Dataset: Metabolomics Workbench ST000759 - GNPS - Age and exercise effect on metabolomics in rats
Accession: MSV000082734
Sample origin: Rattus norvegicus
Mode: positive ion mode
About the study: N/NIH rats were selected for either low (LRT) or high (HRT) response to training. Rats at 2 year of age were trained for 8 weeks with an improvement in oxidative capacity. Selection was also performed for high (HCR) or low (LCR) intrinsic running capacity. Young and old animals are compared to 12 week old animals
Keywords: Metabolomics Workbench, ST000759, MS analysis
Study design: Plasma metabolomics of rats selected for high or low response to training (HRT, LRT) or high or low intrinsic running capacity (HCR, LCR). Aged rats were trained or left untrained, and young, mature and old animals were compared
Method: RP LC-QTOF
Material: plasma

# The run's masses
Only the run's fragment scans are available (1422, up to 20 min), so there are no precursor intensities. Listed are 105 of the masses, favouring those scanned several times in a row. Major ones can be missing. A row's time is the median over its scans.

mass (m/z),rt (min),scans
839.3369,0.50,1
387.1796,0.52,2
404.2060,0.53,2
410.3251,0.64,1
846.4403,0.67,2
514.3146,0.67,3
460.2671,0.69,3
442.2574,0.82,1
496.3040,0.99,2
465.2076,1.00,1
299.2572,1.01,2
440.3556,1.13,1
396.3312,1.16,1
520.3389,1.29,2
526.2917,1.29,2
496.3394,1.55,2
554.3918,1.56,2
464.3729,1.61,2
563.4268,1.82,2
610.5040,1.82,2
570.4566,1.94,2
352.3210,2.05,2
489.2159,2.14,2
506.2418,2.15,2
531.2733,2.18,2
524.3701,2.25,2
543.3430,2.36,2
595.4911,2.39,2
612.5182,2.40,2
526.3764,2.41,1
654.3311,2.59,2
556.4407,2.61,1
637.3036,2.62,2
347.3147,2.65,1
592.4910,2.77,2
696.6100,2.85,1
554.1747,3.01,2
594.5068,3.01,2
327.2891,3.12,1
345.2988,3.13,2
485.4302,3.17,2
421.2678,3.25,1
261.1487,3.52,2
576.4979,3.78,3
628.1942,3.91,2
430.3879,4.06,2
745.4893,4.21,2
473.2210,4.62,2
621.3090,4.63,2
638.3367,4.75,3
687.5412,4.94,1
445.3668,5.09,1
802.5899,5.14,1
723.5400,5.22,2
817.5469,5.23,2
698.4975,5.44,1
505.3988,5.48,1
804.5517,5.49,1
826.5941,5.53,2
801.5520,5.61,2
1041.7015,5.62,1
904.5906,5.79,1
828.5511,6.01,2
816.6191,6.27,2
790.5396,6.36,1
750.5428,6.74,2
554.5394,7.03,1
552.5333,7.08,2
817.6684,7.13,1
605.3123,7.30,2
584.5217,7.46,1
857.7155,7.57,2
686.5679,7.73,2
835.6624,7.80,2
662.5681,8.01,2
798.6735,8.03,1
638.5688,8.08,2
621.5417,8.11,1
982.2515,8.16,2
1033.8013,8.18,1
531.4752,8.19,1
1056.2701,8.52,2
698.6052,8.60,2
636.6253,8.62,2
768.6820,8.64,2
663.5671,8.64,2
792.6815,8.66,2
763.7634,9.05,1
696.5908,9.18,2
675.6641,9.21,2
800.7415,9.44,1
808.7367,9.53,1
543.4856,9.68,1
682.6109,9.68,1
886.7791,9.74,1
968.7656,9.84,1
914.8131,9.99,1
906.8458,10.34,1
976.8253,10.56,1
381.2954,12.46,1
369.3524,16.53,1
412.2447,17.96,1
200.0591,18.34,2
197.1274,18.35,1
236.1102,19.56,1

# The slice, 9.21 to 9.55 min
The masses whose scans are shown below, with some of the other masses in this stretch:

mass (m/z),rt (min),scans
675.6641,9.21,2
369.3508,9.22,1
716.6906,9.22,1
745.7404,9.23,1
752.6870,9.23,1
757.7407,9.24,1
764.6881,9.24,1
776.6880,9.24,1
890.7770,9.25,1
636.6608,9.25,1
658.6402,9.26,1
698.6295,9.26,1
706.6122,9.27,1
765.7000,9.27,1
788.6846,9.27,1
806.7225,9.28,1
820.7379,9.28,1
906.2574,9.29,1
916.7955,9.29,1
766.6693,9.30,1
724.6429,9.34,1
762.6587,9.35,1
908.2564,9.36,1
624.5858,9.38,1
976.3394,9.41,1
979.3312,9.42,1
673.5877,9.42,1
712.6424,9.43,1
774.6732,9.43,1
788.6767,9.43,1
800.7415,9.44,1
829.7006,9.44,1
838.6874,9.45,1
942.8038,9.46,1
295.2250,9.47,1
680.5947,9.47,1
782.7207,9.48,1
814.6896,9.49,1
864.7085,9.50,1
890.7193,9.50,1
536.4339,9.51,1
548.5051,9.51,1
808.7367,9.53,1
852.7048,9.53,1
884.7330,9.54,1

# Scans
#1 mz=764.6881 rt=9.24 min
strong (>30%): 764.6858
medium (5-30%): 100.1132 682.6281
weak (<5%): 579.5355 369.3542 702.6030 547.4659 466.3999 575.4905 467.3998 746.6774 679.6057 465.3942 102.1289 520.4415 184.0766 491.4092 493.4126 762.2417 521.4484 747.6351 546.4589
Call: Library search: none. No formula scored well. By mass alone: 102.1289 C6H16N+, 100.1132 C6H14N+.

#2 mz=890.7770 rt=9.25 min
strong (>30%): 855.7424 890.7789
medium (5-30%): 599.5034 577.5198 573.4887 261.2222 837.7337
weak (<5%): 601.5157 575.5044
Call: Likely formula C55H100O7 ([M+NH4]+, ion C55H104NO7+).
Annotated peaks: 261.2222: C18H29O+ | 573.4887: C37H65O4+ | 575.5044: C37H67O4+ | 577.5198: C37H69O4+ | 837.7337: C55H97O5+ | 855.7424: C55H99O6+ | 890.7789: precursor

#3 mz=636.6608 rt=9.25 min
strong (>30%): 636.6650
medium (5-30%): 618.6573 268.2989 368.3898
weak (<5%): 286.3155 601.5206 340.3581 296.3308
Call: Tentatively N-[(2S,3R)-3-hydroxyoctadecan-2-yl]tetracosanamide, CCCCCCCCCCCCCCCCCCCCCCCC(=O)NC(C)C(O)CCCCCCCCCCCCCCC or a related isomer (C42H85NO2, [M+H]+).
Annotated peaks: 268.2989: C18H38N+ | 368.3898: C24H50NO+ | 618.6573: C42H84NO+ | 636.6650: precursor

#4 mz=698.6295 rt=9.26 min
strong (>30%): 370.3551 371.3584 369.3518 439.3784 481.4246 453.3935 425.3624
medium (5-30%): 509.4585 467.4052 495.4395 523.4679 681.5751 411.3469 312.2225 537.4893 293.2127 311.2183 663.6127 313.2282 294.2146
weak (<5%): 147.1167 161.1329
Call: triacylglycerol; TG 39:0; C42H80O6; [M+NH4]+.
Annotated peaks: 293.2127: C18H29O3+ | 369.3518: C27H45+ | 411.3469: C25H47O4+ | 425.3624: C26H49O4+ | 439.3784: C27H51O4+ | 453.3935: C28H53O4+ | 481.4246: C30H57O4+ | 495.4395: C31H59O4+ | 509.4585: C32H61O4+ | 537.4893: C34H65O4+

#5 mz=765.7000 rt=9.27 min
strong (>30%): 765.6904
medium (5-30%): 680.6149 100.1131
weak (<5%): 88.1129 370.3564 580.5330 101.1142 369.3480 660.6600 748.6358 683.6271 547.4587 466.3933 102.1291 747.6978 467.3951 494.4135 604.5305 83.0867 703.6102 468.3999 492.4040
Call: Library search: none. No formula scored well. By mass alone: 100.1131 C6H14N+, 88.1129 C5H14N+.

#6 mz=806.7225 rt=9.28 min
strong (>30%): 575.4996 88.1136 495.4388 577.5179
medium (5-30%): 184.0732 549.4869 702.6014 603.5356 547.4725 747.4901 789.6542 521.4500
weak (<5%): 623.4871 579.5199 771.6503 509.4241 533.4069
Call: The ion is C50H96NO6+.

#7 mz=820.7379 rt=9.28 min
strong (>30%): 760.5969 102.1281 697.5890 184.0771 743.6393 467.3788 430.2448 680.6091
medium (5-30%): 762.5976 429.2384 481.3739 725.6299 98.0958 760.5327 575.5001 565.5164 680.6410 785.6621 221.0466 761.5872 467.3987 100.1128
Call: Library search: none. No formula scored well. By mass alone: 102.1281 C6H16N+, 100.1128 C6H14N+, 98.0958 C6H12N+.

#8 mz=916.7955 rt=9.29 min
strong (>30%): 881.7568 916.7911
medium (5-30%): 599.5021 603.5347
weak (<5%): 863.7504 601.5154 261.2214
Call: Ion formula probably C57H106NO7+.
Annotated peaks: 599.5021: C39H67O4+ | 603.5347: C39H71O4+ | 863.7504: C57H99O5+ | 881.7568: C57H101O6+ | 916.7911: precursor

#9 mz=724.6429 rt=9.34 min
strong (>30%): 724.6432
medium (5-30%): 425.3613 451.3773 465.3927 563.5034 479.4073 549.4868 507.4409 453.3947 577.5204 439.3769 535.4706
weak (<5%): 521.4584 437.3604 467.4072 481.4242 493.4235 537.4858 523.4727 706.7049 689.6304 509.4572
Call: Lipid: TG 41:1 (C44H82O6, [M+NH4]+). Only the total of carbons and double bonds is known.
Annotated peaks: 425.3613: C26H49O4+ | 439.3769: C27H51O4+ | 451.3773: C28H51O4+ | 453.3947: C28H53O4+ | 465.3927: C29H53O4+ | 481.4242: C30H57O4+ | 493.4235: C31H57O4+ | 507.4409: C32H59O4+ | 509.4572: C32H61O4+ | 521.4584: C33H61O4+ | 523.4727: C33H63O4+ | 535.4706: C34H63O4+ | 537.4858: C34H65O4+ | 549.4868: C35H65O4+ | 563.5034: C36H67O4+ | 577.5204: C37H69O4+ | 724.6432: precursor

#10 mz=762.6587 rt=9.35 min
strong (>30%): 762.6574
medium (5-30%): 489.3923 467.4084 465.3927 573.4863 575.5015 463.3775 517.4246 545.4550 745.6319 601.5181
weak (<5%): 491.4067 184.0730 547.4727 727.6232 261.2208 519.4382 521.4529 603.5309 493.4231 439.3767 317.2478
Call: [M+NH4]+ of TG 44:3, C47H84O6 (rule-based lipid annotation). Only the total of carbons and double bonds is known.
Annotated peaks: 261.2208: C18H29O+ | 317.2478: C21H33O2+ | 439.3767: C27H51O4+ | 463.3775: C29H51O4+ | 465.3927: C29H53O4+ | 467.4084: C29H55O4+ | 489.3923: C31H53O4+ | 493.4231: C31H57O4+ | 517.4246: C33H57O4+ | 545.4550: C35H61O4+ | 547.4727: C35H63O4+ | 573.4863: C37H65O4+ | 575.5015: C37H67O4+ | 601.5181: C39H69O4+ | 727.6232: C47H83O5+ | 745.6319: C47H85O6+ | 762.6574: precursor

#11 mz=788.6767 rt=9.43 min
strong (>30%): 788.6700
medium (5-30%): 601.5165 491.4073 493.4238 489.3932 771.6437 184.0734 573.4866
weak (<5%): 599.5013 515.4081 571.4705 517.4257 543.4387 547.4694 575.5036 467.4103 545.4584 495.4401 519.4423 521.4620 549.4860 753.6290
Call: [M+NH4]+ of TG 46:4, C49H86O6 (rule-based lipid annotation). Sum composition; the individual chains are not resolved.
Annotated peaks: 467.4103: C29H55O4+ | 489.3932: C31H53O4+ | 493.4238: C31H57O4+ | 495.4401: C31H59O4+ | 515.4081: C33H55O4+ | 517.4257: C33H57O4+ | 519.4423: C33H59O4+ | 543.4387: C35H59O4+ | 545.4584: C35H61O4+ | 549.4860: C35H65O4+ | 571.4705: C37H63O4+ | 573.4866: C37H65O4+ | 575.5036: C37H67O4+ | 599.5013: C39H67O4+ | 601.5165: C39H69O4+ | 788.6700: precursor

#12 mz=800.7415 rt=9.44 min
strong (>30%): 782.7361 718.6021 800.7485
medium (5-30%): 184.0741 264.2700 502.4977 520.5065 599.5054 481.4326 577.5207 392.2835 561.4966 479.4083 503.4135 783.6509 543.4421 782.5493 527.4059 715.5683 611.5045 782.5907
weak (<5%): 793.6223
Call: Likely formula C52H97NO4 ([M+H]+, ion C52H98NO4+). A better scan would help confirm this.
Annotated peaks: 264.2700: C18H34N+ | 479.4083: C30H55O4+ | 502.4977: C34H64NO+ | 503.4135: C32H55O4+ | 577.5207: C37H69O4+ | 782.7361: C52H96NO3+ | 800.7485: precursor
Structure candidates for C52H97NO4 [M+H]+, most likely first: CCCCCC=CCC=CCCCCCCCC(=O)OCC(NC(=O)CCCCCCCCCCCCCCC)C(O)C=CCCCCCCCCCCCCC (in silico) 0.13 | something else 0.87

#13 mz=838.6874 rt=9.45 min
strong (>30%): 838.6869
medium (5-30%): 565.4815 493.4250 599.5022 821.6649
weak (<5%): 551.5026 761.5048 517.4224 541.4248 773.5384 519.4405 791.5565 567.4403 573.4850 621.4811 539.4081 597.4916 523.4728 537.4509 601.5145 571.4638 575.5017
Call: [M+NH4]+ of TG 50:7, C53H88O6 (rule-based lipid annotation).
Annotated peaks: 493.4250: C31H57O4+ | 519.4405: C33H59O4+ | 523.4728: C33H63O4+ | 537.4509: C33H61O5+ | 539.4081: C35H55O4+ | 541.4248: C35H57O4+ | 551.5026: C35H67O4+ | 565.4815: C35H65O5+ | 567.4403: C37H59O4+ | 571.4638: C36H61NO4+• | 575.5017: C37H67O4+ | 597.4916: C39H65O4+ | 599.5022: C39H67O4+ | 821.6649: C53H89O6+ | 838.6869: precursor

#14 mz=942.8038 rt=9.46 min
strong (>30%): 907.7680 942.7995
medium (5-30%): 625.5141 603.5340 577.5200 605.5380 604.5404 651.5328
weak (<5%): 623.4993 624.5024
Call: Ion formula probably C59H106NO7+. What was isolated is the M+2 isotope of that ion.

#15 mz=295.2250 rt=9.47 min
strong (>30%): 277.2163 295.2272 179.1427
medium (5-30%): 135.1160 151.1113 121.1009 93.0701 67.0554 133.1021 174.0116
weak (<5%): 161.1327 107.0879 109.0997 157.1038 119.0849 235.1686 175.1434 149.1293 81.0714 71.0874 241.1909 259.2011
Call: The ion is C18H31O3+.
Annotated peaks: 67.0554: C5H7+ | 93.0701: C7H9+ | 119.0849: C9H11+ | 121.1009: C9H13+ | 133.1021: C10H13+ | 151.1113: C10H15O+ | 161.1327: C12H17+ | 179.1427: C12H19O+ | 235.1686: C15H23O2+ | 277.2163: C18H29O2+ | 295.2272: precursor

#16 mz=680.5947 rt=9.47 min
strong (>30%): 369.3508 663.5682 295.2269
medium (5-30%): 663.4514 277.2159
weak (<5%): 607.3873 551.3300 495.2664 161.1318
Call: Likely formula C45H74O3 ([M+NH4]+, ion C45H78NO3+).
Annotated peaks: 277.2159: C18H29O2+ | 295.2269: C18H31O3+ | 369.3508: C27H45+ | 663.5682: C45H75O3+
Structure candidates for C45H74O3 [M+NH4]+, most likely first: CCCCCc1oc(CCCCCCC(=O)OC2CCC3(C)C(=CCC4C3CCC3(C)C(C(C)CCCC(C)C)CCC43)C2)c(C)c1C 0.14 | CCCc1oc(CCCCCCCCC(=O)OC2CCC3(C)C(=CCC4C3CCC3(C)C(C(C)CCCC(C)C)CCC43)C2)c(C)c1C 0.10 | something else 0.76

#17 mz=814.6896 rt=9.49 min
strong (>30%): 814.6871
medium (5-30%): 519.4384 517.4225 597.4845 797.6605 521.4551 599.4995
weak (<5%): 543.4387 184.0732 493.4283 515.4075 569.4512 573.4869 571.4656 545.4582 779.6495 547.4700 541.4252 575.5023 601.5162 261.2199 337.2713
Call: [M+NH4]+ of TG 48:5, C51H88O6 (rule-based lipid annotation).
Annotated peaks: 515.4075: C33H55O4+ | 521.4551: C33H61O4+ | 541.4252: C35H57O4+ | 543.4387: C35H59O4+ | 545.4582: C35H61O4+ | 547.4700: C35H63O4+ | 573.4869: C37H65O4+ | 575.5023: C37H67O4+ | 814.6871: precursor

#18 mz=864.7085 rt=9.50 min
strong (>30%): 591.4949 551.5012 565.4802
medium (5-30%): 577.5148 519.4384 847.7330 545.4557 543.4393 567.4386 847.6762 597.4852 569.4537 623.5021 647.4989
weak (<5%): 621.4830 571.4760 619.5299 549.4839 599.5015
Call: The ion is C55H94NO6+. A better scan would help confirm this.

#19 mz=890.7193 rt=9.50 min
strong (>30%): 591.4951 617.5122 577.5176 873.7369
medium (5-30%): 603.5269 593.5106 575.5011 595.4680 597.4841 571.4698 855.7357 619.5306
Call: The ion is C57H96NO6+.

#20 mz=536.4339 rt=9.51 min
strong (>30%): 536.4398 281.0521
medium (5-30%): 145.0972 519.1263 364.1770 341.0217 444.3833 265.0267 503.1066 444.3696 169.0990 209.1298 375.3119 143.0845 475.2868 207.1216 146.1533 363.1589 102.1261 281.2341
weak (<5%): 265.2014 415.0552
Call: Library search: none. No formula scored well. By mass alone: 146.1533 C8H20NO+, 145.0972 C6H13N2O2+.

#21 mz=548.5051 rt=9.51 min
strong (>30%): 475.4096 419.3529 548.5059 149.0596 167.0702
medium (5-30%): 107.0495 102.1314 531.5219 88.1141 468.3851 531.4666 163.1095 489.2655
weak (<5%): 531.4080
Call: Ion formula probably C35H66NO3+. A better scan would help confirm this.
Annotated peaks: 107.0495: C7H7O+ | 149.0596: C9H9O2+ | 167.0702: C9H11O3+ | 419.3529: C27H47O3+ | 548.5059: precursor
Structure candidates for C35H62O3 [M+NH4]+, most likely first: Irganox 1076, CCCCCCCCCCCCCCCCCCOC(=O)CCc1cc(C(C)(C)C)c(O)c(C(C)(C)C)c1 0.42 | something else 0.58

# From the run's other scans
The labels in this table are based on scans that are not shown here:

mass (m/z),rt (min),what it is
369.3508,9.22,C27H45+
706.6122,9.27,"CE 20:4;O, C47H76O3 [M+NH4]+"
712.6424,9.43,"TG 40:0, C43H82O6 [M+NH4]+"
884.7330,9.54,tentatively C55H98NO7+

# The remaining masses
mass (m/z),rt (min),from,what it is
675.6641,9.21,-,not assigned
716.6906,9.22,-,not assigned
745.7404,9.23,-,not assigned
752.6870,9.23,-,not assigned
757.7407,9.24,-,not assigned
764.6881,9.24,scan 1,not assigned
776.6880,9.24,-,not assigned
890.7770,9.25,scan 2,probably C55H100O7 [M+NH4]+
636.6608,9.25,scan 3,"tentatively N-[(2S,3R)-3-hydroxyoctadecan-2-yl]tetracosanamide or an isomer, C42H85NO2 [M+H]+"
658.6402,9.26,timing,probably [M+Na]+ of the molecule that gives 636.6608 (C42H85NO2)
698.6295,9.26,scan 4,"TG 39:0, C42H80O6 [M+NH4]+"
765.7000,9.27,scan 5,not assigned
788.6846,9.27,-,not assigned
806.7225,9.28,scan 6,probably C50H96NO6+
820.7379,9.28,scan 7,not assigned
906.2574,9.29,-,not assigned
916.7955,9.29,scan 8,tentatively C57H106NO7+
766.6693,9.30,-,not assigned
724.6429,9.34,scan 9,"TG 41:1, C44H82O6 [M+NH4]+"
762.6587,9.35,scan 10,"TG 44:3, C47H84O6 [M+NH4]+"
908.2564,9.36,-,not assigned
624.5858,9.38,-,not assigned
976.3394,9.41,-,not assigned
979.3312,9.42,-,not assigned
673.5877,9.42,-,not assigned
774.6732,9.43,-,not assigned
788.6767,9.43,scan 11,"TG 46:4, C49H86O6 [M+NH4]+"
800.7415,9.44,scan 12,probably C52H97NO4 [M+H]+
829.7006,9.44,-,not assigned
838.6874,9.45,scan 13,"TG 50:7, C53H88O6 [M+NH4]+"
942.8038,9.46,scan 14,perhaps an isotope peak of C59H106NO7+
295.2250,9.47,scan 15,C18H31O3+
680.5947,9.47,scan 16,probably C45H74O3 [M+NH4]+
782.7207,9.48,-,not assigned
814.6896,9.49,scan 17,"TG 48:5, C51H88O6 [M+NH4]+"
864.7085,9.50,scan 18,probably C55H94NO6+
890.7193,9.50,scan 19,probably C57H96NO6+
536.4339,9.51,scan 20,not assigned
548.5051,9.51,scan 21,tentatively C35H66NO3+
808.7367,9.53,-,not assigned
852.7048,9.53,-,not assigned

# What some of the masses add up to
- At 9.25 min, 2 masses probably come from one molecule, tentatively N-[(2S,3R)-3-hydroxyoctadecan-2-yl]tetracosanamide or an isomer (C42H85NO2): 636.6608 [M+H]+ and 658.6402 [M+Na]+.